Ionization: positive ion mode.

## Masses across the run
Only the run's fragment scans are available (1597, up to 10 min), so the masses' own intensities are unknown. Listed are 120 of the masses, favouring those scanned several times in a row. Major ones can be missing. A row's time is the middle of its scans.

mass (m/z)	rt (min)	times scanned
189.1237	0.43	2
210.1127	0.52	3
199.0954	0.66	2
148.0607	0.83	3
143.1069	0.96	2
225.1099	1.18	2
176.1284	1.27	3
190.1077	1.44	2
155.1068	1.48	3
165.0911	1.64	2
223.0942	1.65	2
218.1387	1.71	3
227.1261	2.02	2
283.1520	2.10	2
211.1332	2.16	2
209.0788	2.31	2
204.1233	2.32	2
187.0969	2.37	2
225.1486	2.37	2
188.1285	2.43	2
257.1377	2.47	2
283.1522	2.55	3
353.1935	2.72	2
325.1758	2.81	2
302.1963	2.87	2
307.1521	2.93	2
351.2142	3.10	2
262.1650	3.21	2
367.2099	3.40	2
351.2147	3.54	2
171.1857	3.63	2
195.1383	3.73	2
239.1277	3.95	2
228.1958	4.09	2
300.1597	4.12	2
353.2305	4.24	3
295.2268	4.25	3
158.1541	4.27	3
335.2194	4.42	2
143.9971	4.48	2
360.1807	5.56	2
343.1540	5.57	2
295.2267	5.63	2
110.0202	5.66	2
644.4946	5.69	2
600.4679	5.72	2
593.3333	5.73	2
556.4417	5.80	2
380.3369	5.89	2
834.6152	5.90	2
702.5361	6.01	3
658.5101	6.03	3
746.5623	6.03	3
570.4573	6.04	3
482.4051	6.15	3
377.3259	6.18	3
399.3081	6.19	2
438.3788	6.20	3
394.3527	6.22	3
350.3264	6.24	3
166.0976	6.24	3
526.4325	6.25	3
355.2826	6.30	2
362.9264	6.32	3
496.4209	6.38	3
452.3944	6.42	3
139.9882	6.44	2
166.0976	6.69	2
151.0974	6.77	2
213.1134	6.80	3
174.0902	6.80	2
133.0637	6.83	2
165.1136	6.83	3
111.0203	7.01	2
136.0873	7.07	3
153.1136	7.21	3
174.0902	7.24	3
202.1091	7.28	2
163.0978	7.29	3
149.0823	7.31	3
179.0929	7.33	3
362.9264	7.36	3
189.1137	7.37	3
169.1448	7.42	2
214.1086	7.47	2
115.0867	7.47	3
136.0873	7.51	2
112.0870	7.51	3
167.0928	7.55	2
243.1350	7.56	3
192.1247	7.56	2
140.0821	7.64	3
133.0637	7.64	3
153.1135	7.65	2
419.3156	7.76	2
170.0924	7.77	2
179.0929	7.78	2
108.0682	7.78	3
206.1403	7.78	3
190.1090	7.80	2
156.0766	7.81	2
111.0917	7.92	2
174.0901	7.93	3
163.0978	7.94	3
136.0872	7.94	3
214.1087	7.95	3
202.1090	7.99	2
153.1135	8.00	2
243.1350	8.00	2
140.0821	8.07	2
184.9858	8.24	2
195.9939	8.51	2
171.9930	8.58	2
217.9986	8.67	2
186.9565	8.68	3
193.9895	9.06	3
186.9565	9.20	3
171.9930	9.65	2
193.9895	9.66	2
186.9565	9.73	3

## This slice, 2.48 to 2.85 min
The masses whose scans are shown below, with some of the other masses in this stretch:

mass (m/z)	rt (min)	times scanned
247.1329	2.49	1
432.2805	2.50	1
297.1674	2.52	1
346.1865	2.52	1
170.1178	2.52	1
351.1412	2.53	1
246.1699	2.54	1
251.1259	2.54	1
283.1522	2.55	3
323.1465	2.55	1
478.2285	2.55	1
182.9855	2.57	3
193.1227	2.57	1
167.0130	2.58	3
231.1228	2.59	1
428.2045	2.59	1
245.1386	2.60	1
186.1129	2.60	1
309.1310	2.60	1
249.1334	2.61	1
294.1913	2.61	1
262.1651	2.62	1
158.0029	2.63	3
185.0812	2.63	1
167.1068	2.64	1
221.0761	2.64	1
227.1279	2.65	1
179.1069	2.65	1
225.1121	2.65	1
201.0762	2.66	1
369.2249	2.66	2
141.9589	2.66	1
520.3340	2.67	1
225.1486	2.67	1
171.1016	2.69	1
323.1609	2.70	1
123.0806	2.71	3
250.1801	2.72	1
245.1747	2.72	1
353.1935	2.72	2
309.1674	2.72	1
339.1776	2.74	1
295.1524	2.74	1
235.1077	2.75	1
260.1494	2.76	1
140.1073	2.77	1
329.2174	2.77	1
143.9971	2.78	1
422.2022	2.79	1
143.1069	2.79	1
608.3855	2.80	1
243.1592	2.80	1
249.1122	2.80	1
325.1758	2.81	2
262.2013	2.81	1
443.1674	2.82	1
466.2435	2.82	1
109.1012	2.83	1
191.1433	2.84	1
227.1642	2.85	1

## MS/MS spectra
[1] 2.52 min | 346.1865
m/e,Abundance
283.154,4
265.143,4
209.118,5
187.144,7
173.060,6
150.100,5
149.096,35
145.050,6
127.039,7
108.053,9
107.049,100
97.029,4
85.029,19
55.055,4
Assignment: Tentatively Rhododendrin, CC(CCc1ccc(O)cc1)OC1OC(CO)C(O)C(O)C1O or a related isomer (C16H24O7, [M+NH4]+). (p = 0.67)

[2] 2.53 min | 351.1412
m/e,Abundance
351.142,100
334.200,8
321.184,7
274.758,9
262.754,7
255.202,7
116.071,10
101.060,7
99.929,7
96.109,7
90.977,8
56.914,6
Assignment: Comes out with scan 1, and the two masses fit one molecule, C16H24O7, as [M+NH4]+ there and [M+Na]+ here. That would make the ion C16H24NaO7+.

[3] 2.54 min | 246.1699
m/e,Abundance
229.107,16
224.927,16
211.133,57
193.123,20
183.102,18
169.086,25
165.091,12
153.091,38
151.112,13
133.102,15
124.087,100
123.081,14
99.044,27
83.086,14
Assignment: C12H24NO4+; most likely C12H20O4 as [M+NH4]+. No structure assigned. (p = 0.96).
Possible structures for C12H20O4 [M+NH4]+ (probability):
  CC(=O)CCC(=O)CCCCCCC(=O)O (in silico) 6%
  3-(5,6-dihydroxyheptyl)-4-methyl-2H-furan-5-one, CC1=C(CCCCC(O)C(C)O)COC1=O 4%
  something else 90%

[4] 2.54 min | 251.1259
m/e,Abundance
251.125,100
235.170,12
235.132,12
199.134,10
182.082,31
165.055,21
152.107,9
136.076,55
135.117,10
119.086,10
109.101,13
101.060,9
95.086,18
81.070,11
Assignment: Elutes with scan 3, and the two masses fit one molecule, C12H20O4, as [M+NH4]+ there and [M+Na]+ here. That would make the ion C12H20NaO4+.

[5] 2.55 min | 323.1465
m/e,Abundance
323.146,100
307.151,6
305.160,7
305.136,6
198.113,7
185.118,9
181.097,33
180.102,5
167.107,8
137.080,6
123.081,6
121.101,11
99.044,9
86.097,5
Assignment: Ion formula probably C13H19N6O4+. This scan alone may not settle the call. (p = 0.72).
Possible structures for C13H18N6O4 [M+H]+ (probability):
  CCN(CC)CCNc1n[n+]([O-])c2cc([N+](=O)[O-])ccc2[n+]1[O-] 27%
  something else 73%

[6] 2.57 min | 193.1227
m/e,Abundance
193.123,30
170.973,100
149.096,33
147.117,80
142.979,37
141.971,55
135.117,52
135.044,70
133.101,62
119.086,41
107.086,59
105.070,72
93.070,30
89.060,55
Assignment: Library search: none. No confident formula. Losses from the precursor: CH2O2 to 147.117, C2H4O2 to 133.101. By mass alone: 147.117 C11H15+, 133.101 C10H13+, 107.086 C8H11+, 105.070 C8H9+, 89.060 C4H9O2+. Often a marker: 89.060 (polyethylene glycol unit); isomers are possible.

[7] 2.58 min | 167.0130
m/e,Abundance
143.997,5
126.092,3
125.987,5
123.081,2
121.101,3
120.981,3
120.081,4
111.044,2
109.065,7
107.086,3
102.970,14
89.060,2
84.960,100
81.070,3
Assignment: Reads as inorganic or metal-containing ion. (p = 0.80)

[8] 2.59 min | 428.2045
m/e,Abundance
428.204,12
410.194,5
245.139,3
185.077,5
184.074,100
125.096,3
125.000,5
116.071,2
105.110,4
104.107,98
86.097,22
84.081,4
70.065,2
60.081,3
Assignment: Likely the lipid LPC 9:1;O2 (C17H34NO9P, [M+H]+). (p = 0.77)

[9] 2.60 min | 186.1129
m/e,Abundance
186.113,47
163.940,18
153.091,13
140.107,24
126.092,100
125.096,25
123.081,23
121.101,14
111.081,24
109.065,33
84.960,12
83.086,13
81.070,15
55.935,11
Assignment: Ion formula probably C9H16NO3+. This scan alone may not settle the call. (p = 0.89)

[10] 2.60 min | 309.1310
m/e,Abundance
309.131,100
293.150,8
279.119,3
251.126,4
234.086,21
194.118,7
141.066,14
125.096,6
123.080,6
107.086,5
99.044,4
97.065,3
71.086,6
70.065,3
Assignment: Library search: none. No confident formula. By mass alone: 141.066 C6H9N2O2+, 125.096 C8H13O+, 123.080 C8H11O+, 107.086 C8H11+, 71.086 C5H11+.

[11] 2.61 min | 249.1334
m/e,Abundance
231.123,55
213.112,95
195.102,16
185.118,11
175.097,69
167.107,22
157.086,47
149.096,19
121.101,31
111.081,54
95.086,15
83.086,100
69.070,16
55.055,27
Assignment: Tentatively the lipid MG 8:1;O2 (C11H20O6, [M+H]+). (p = 0.56)

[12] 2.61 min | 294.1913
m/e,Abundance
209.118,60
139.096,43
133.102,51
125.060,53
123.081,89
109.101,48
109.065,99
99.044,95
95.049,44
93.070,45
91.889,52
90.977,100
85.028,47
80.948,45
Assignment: Ion formula probably C13H28NO6+. This scan alone may not settle the call. (p = 0.76)

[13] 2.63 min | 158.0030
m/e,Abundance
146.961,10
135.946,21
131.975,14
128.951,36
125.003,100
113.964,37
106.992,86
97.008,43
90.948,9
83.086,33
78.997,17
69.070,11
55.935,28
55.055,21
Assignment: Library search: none. No confident formula.

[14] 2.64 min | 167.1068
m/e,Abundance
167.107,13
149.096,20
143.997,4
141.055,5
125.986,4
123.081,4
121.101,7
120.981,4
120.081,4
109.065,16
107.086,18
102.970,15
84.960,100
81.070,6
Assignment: C10H15O2+; most likely C10H14O2 as [M+H]+. No structure assigned. Some main peaks are unassigned, so the spectrum may be mixed.

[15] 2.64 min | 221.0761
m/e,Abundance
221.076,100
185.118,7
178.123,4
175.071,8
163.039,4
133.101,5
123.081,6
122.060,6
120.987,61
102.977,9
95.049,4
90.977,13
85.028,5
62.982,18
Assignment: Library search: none. No confident formula. Losses from the precursor: CH2O2 to 175.071. By mass alone: 133.101 C10H13+, 122.060 C7H8NO+, 95.049 C6H7O+, 85.028 C4H5O2+.

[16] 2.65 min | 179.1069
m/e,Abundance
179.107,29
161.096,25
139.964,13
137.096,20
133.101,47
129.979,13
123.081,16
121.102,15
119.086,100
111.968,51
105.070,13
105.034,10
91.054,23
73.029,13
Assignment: C11H15O2+; most likely C11H14O2 as [M+H]+. No structure assigned. (p = 0.81)

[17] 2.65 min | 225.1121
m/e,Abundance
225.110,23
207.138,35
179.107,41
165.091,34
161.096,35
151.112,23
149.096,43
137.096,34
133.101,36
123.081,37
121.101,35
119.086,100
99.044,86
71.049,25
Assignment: C12H17O4+; most likely C12H16O4 as [M+H]+. No structure assigned. (p = 0.88)

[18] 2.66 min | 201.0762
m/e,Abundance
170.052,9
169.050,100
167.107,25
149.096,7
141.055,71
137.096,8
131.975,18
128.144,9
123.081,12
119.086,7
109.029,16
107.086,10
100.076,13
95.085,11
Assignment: Ion formula probably C9H13O5+. (p = 0.59)

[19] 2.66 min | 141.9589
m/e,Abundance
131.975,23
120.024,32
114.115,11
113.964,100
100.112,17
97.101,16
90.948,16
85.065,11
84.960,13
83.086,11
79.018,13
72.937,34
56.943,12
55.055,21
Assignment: Reads as inorganic or metal-containing ion. (p = 0.80)

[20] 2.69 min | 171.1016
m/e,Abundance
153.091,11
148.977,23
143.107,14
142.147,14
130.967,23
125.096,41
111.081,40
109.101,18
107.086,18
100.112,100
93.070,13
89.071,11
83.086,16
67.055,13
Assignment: C9H15O3+; most likely C9H14O3 as [M+H]+. No structure assigned. (p = 0.93)

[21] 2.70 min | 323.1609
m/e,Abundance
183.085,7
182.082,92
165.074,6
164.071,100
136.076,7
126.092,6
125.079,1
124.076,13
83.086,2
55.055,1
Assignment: Ion formula probably C16H23N2O5+. (p = 0.51)

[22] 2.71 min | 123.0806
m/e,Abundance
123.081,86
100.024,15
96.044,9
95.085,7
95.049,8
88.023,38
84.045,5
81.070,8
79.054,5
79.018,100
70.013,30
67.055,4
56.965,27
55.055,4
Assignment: C8H11O+; most likely C8H10O as [M+H]+. No structure assigned.

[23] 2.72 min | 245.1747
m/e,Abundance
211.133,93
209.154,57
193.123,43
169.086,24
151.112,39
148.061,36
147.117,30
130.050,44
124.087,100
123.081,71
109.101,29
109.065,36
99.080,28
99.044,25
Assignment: C13H25O4+; most likely C13H24O4 as [M+H]+. No structure assigned. (p = 0.91)

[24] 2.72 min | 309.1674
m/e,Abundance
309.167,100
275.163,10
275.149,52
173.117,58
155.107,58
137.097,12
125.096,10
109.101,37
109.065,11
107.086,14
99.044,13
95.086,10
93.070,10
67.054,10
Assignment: Ion formula probably C15H26NaO5+. (p = 0.63)

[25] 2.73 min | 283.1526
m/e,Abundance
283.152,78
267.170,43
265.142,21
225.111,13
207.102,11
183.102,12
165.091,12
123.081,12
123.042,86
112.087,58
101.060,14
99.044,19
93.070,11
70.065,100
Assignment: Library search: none. No confident formula. Losses from the precursor: H2O to 265.142. By mass alone: 123.081 C8H11O+, 112.087 C5H10N3+, 101.060 C5H9O2+, 99.044 C5H7O2+, 70.065 C4H8N+. Often a marker: 70.065 (proline immonium); isomers are possible.

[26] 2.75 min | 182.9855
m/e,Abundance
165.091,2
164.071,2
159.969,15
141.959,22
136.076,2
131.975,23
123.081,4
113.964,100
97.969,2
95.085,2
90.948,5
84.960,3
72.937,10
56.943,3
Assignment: Reads as inorganic or metal-containing ion. (p = 0.80)

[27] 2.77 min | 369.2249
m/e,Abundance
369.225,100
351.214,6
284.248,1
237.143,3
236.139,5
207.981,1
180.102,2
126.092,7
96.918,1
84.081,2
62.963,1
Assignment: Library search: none. No confident formula. Losses from the precursor: H2O to 351.214. By mass alone: 126.092 C7H12NO+, 84.081 C5H10N+. Often a marker: 84.081 (lysine or pipecolate immonium); isomers are possible.

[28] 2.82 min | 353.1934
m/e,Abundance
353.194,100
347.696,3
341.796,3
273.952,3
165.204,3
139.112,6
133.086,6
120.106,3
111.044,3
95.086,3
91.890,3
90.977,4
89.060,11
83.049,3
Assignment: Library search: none. No confident formula. By mass alone: 139.112 C9H15O+, 133.086 C6H13O3+, 111.044 C6H7O2+, 95.086 C7H11+, 89.060 C4H9O2+. Often a marker: 133.086 (polyethylene glycol unit), 89.060 (polyethylene glycol unit); isomers are possible.

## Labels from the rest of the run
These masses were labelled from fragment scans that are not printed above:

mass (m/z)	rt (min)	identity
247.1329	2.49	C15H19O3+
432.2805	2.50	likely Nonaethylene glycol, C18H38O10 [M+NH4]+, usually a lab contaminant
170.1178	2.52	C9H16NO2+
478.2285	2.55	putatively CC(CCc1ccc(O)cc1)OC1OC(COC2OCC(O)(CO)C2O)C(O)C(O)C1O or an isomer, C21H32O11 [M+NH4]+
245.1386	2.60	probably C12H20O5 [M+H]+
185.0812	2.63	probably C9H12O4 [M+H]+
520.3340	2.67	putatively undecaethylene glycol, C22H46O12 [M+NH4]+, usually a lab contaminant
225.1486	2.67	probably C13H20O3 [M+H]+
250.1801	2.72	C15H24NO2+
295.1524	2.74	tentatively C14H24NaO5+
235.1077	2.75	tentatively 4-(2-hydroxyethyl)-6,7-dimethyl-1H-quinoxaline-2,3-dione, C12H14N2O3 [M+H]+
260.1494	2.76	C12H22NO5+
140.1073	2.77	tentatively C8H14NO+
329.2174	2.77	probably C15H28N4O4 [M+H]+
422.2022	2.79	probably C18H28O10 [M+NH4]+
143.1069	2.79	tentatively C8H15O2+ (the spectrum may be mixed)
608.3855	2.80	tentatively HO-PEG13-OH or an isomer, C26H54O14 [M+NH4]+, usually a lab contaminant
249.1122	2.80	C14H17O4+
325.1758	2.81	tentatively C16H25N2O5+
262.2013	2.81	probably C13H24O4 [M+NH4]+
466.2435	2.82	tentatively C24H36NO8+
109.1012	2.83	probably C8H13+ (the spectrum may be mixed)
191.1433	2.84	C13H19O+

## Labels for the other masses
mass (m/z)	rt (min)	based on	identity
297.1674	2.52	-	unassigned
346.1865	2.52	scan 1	tentatively Rhododendrin or an isomer, C16H24O7 [M+NH4]+
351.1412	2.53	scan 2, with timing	probably [M+Na]+ of the molecule that gives 346.1865 (tentatively Rhododendrin or an isomer)
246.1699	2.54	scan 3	probably C12H20O4 [M+NH4]+
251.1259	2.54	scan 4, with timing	probably [M+Na]+ of the molecule that gives 246.1699 (C12H20O4)
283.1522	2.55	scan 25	unassigned
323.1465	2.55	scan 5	tentatively C13H19N6O4+
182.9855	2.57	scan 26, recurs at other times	probably an inorganic or metal-containing ion (perhaps background, or a peak's tail)
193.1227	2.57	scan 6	unassigned
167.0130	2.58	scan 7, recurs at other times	probably an inorganic or metal-containing ion (perhaps background, or a peak's tail)
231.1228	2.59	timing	probably [M+H-H2O]+ of the molecule that gives 249.1334 (tentatively MG 8:1;O2)
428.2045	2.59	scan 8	likely LPC 9:1;O2, C17H34NO9P [M+H]+
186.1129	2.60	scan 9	tentatively C9H16NO3+
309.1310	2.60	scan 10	unassigned
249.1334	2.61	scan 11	tentatively MG 8:1;O2, C11H20O6 [M+H]+
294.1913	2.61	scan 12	tentatively C13H28NO6+
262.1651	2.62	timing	probably [M+NH4]+ of the molecule that gives 245.1386 (C12H20O5)
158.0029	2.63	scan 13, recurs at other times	unassigned (perhaps background, or a peak's tail)
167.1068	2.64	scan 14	probably C10H14O2 [M+H]+ (the spectrum may be mixed)
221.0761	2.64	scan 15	unassigned
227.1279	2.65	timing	probably [M+H-H2O]+ of the molecule that gives 245.1386 (C12H20O5)
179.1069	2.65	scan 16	probably C11H14O2 [M+H]+
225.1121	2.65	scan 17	probably C12H16O4 [M+H]+
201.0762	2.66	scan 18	tentatively C9H13O5+
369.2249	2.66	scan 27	unassigned
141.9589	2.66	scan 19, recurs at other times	probably an inorganic or metal-containing ion (perhaps background, or a peak's tail)
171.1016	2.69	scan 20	probably C9H14O3 [M+H]+
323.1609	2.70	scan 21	tentatively C16H23N2O5+
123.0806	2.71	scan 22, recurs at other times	probably C8H10O [M+H]+ (perhaps background, or a peak's tail)
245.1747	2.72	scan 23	probably C13H24O4 [M+H]+
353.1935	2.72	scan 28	unassigned
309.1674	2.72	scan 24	tentatively C15H26NaO5+
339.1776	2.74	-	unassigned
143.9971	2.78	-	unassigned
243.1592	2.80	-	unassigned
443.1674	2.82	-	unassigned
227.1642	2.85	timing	probably [M+H-H2O]+ of the molecule that gives 262.2013 (C13H24O4)

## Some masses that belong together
- At 2.52 min, 2 masses probably come from one molecule, tentatively Rhododendrin or an isomer (C16H24O7): 346.1865 [M+NH4]+ and 351.1412 [M+Na]+.
- At 2.54 min, 2 masses probably come from one molecule, C12H20O4: 246.1699 [M+NH4]+ and 251.1259 [M+Na]+.
- At 2.60 min, 3 masses probably come from one molecule, C12H20O5: 245.1386 [M+H]+, 262.1651 [M+NH4]+ and 227.1279 [M+H-H2O]+.
- At 2.61 min, 2 masses probably come from one molecule, tentatively MG 8:1;O2 (C11H20O6): 249.1334 [M+H]+ and 231.1228 [M+H-H2O]+.
- At 2.81 min, 2 masses probably come from one molecule, C13H24O4: 262.2013 [M+NH4]+ and 227.1642 [M+H-H2O]+.